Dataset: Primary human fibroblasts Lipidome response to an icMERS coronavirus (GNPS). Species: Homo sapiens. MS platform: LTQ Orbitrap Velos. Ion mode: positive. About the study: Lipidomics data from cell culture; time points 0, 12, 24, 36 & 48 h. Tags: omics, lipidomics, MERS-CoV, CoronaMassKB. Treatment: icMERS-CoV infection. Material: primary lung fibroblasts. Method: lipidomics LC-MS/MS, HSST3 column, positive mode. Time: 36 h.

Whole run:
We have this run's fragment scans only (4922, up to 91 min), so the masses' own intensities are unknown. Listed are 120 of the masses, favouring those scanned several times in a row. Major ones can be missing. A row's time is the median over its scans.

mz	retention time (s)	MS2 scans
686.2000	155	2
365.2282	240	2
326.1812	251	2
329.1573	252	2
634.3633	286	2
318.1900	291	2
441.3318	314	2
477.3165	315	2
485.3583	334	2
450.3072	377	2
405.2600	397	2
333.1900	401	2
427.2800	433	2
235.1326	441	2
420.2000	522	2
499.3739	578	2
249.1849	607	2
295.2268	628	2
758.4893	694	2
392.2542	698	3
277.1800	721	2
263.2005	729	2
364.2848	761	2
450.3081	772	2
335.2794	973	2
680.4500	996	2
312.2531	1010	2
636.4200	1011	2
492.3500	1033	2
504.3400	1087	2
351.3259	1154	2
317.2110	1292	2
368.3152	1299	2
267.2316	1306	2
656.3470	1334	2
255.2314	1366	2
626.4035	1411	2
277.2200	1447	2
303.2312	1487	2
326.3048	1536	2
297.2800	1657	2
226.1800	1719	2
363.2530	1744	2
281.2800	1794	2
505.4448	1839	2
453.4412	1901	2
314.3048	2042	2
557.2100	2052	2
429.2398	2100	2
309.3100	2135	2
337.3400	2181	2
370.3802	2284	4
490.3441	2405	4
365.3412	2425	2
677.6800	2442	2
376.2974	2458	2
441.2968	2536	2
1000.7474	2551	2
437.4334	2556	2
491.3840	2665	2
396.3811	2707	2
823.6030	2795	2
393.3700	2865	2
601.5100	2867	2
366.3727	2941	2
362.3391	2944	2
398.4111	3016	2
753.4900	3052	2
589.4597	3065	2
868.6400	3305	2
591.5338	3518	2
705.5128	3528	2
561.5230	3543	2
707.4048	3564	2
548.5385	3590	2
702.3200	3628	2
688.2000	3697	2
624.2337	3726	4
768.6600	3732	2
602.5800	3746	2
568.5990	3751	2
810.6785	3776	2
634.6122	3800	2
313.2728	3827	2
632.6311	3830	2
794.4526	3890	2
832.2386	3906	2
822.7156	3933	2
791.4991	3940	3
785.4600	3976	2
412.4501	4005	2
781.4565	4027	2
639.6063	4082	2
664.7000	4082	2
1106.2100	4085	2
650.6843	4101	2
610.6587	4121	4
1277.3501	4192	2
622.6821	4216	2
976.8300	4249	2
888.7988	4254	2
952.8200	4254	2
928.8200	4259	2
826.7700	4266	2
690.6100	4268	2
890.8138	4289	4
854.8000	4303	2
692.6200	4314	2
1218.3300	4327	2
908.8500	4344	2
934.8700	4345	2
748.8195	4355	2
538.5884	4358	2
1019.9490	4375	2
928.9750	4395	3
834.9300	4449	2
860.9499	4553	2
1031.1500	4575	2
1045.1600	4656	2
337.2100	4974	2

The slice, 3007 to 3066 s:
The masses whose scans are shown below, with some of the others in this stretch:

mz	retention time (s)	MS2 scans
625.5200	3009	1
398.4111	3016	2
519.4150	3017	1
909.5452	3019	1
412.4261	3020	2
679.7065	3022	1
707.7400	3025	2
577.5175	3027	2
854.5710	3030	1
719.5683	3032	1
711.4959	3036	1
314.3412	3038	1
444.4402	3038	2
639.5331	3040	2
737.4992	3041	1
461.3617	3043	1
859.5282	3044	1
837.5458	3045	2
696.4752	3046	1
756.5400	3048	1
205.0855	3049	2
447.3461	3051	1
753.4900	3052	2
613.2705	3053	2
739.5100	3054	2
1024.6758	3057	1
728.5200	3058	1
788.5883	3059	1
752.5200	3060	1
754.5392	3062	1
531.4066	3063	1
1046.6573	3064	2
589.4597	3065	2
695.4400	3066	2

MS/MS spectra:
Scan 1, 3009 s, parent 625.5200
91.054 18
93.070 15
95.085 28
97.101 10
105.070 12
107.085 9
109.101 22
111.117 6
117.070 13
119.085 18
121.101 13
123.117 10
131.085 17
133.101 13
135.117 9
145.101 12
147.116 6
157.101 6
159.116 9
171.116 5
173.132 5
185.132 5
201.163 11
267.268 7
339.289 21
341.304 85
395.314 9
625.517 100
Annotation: Best ion formula, uncertain: C41H69O4+. Estimated probability 0.58.
Annotated peaks:
m/z 91.054 C7H7+
m/z 93.070 C7H9+
m/z 95.085 C7H11+
m/z 97.101 C7H13+
m/z 105.070 C8H9+
m/z 107.085 C8H11+
m/z 109.101 C8H13+
m/z 111.117 C8H15+
m/z 117.070 C9H9+
m/z 119.085 C9H11+
m/z 121.101 C9H13+
m/z 123.117 C9H15+
m/z 131.085 C10H11+
m/z 133.101 C10H13+
m/z 135.117 C10H15+
m/z 145.101 C11H13+
m/z 147.116 C11H15+
m/z 157.101 C12H13+
m/z 159.116 C12H15+
m/z 171.116 C13H15+
m/z 173.132 C13H17+
m/z 185.132 C14H17+
m/z 201.163 C15H21+
m/z 267.268 C18H35O+
m/z 339.289 C21H39O3+
m/z 341.304 C21H41O3+
m/z 395.314 C24H43O4+
m/z 625.517 C41H69O4+ (precursor)

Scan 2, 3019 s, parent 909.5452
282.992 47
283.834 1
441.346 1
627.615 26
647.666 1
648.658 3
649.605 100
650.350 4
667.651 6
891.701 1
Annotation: Best ion formula, uncertain: C47H83NaO13P+. Another ion of the same compound would help confirm this.

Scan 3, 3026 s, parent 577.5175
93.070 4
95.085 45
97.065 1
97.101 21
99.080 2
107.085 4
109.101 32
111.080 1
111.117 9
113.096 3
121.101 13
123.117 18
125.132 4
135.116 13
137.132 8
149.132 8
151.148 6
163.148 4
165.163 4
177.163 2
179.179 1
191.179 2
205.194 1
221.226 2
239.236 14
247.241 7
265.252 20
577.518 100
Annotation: The ion is C37H69O4+. Estimated probability 1.00.
Annotated peaks:
m/z 93.070 C7H9+
m/z 95.085 C7H11+
m/z 97.101 C7H13+
m/z 99.080 C6H11O+
m/z 107.085 C8H11+
m/z 109.101 C8H13+
m/z 111.117 C8H15+
m/z 113.096 C7H13O+
m/z 121.101 C9H13+
m/z 123.117 C9H15+
m/z 125.132 C9H17+
m/z 135.116 C10H15+
m/z 137.132 C10H17+
m/z 149.132 C11H17+
m/z 151.148 C11H19+
m/z 163.148 C12H19+
m/z 165.163 C12H21+
m/z 221.226 C16H29+
m/z 239.236 C16H31O+
m/z 247.241 C18H31+
m/z 265.252 C18H33O+
m/z 577.518 C37H69O4+ (precursor)

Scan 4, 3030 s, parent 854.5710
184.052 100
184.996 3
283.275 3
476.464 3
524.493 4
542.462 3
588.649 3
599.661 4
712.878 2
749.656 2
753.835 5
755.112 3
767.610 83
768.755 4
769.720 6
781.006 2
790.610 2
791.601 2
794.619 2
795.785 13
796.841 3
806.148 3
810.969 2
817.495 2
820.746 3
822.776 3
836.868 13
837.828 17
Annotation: Best ion formula, uncertain: C43H85NO13P+. Another ion of the same compound would help confirm this.

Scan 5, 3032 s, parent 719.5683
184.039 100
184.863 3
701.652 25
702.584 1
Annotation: C39H80N2O7P+; most likely C39H79N2O7P as [M+H]+. No structure assigned. This scan alone may not settle the call. Estimated probability 0.74.
Annotated peaks:
m/z 184.039 C11H6NO2+

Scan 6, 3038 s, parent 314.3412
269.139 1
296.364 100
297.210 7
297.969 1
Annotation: Best ion formula, uncertain: C20H44NO+. Much of the strong signal is not assigned to this ion.

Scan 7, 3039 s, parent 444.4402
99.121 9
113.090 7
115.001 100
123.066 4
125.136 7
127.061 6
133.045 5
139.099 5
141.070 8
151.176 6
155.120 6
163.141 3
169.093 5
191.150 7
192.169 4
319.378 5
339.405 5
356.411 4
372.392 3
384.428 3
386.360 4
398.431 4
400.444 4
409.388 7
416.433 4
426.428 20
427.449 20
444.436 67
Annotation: Best ion formula, uncertain: C27H58NO3+.

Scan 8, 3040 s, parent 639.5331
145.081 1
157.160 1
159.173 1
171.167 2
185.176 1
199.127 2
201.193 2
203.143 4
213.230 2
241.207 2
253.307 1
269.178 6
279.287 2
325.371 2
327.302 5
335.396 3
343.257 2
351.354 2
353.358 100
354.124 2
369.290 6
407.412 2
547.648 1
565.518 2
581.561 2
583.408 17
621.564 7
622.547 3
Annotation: The ion is C42H71O4+. This scan alone may not settle the call. Much of the strong signal is not assigned to this ion.

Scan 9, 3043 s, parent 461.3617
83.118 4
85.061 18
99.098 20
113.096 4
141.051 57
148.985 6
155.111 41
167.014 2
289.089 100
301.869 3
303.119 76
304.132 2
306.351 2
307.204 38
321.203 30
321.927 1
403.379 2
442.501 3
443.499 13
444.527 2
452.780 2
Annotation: The ion is C29H49O4+. This scan alone may not settle the call. Much of the strong signal is not assigned to this ion.

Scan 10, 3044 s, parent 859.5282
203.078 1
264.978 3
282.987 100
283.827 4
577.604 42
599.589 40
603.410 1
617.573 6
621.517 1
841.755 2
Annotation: Best ion formula, uncertain: C43H81NaO13P+. This scan alone may not settle the call.

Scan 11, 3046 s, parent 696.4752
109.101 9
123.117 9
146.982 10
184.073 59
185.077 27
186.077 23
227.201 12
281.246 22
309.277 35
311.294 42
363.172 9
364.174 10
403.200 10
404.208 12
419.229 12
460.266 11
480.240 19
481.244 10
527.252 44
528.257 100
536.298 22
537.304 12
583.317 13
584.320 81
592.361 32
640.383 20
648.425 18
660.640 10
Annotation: Low-mass fragments fit 123.117 C9H15+, 109.101 C8H13+.

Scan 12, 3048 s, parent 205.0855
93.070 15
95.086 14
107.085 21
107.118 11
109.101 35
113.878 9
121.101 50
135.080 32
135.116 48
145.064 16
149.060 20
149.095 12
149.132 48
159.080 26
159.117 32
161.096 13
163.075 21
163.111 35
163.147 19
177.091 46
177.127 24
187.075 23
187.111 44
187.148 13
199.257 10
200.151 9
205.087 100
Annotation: Best ion formula, uncertain: C12H13O3+. This scan alone may not settle the call.

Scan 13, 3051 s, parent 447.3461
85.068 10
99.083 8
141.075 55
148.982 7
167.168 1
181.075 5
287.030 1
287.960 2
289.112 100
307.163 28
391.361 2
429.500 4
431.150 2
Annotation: Best ion formula, uncertain: C28H47O4+. This scan alone may not settle the call. Much of the strong signal is not assigned to this ion.

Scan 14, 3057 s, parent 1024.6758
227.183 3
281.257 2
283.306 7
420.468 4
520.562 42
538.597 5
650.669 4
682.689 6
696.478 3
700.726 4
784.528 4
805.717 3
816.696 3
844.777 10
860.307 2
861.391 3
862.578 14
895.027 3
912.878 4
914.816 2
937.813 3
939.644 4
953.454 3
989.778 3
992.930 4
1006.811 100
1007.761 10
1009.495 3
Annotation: Best ion formula, uncertain: C52H98NO18+. Another ion of the same compound would help confirm this. Much of the strong signal is not assigned to this ion.

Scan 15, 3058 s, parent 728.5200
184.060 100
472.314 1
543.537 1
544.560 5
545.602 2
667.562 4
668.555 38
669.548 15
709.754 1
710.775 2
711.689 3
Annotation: Tentatively the lipid PC 32:3 (C40H74NO8P, [M+H]+). This scan alone may not settle the call. Estimated probability 0.67.
Annotated peaks:
m/z 184.060 C8H10NO4+

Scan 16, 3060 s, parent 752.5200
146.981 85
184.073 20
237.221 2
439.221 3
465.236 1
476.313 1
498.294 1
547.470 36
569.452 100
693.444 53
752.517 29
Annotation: C40H76NNaO8P+; most likely C40H76NO8P as [M+Na]+. No structure assigned. Estimated probability 0.99.
Annotated peaks:
m/z 146.981 C2H5NaO4P+
m/z 693.444 C37H67NaO8P+ (C3H9N lost)
m/z 752.517 C40H76NNaO8P+ (precursor)

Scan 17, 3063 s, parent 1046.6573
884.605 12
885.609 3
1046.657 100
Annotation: C52H97NNaO18+; most likely C52H97NO18 as [M+Na]+. No structure assigned. Estimated probability 0.83.
Possible structures for C52H97NO18 [M+Na]+ (probability):
CCCCCCCCCCCCCC=CC(O)C(COC1OC(CO)C(OC2OC(CO)C(OC3OC(CO)C(O)C(O)C3O)C(O)C2O)C(O)C1O)NC(=O)CCCCCCCCCCCCCCC, p=0.11
iGb3Cer d18:1/16:0, CCCCCCCCCCCCCC=CC(O)C(COC1OC(CO)C(OC2OC(CO)C(O)C(OC3OC(CO)C(O)C(O)C3O)C2O)C(O)C1O)NC(=O)CCCCCCCCCCCCCCC, p=0.07
other, p=0.82
Annotated peaks:
m/z 884.605 C46H87NNaO13+ (C6H10O5 lost)
m/z 1046.657 C52H97NNaO18+ (precursor)

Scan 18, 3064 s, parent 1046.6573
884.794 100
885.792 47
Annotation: Best ion formula, uncertain: C52H97NNaO18+. This scan alone may not settle the call.

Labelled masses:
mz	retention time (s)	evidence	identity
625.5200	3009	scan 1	tentatively C41H69O4+
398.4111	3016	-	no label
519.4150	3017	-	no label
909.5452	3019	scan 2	tentatively C47H83NaO13P+
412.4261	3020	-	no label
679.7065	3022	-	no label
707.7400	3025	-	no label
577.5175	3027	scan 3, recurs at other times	C37H69O4+ (perhaps background, or a peak's tail)
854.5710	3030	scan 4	tentatively C43H85NO13P+
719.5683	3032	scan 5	probably C39H79N2O7P [M+H]+
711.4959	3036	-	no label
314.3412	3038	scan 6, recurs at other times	tentatively C20H44NO+ (the spectrum may be mixed) (perhaps background, or a peak's tail)
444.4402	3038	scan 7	tentatively C27H58NO3+
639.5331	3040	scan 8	probably C42H71O4+ (the spectrum may be mixed)
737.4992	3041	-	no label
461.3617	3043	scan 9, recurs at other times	probably C29H49O4+ (the spectrum may be mixed) (perhaps background, or a peak's tail)
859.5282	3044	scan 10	tentatively C43H81NaO13P+
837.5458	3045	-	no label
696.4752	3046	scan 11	no label
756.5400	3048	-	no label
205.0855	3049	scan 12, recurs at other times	tentatively C12H13O3+ (perhaps background, or a peak's tail)
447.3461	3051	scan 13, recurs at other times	tentatively C28H47O4+ (the spectrum may be mixed) (perhaps background, or a peak's tail)
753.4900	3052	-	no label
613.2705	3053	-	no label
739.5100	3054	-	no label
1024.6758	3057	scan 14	tentatively C52H98NO18+ (the spectrum may be mixed)
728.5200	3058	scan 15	tentatively PC 32:3, C40H74NO8P [M+H]+
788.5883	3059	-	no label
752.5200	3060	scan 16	probably C40H76NO8P [M+Na]+
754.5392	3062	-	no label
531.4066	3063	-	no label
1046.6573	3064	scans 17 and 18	probably C52H97NO18 [M+Na]+
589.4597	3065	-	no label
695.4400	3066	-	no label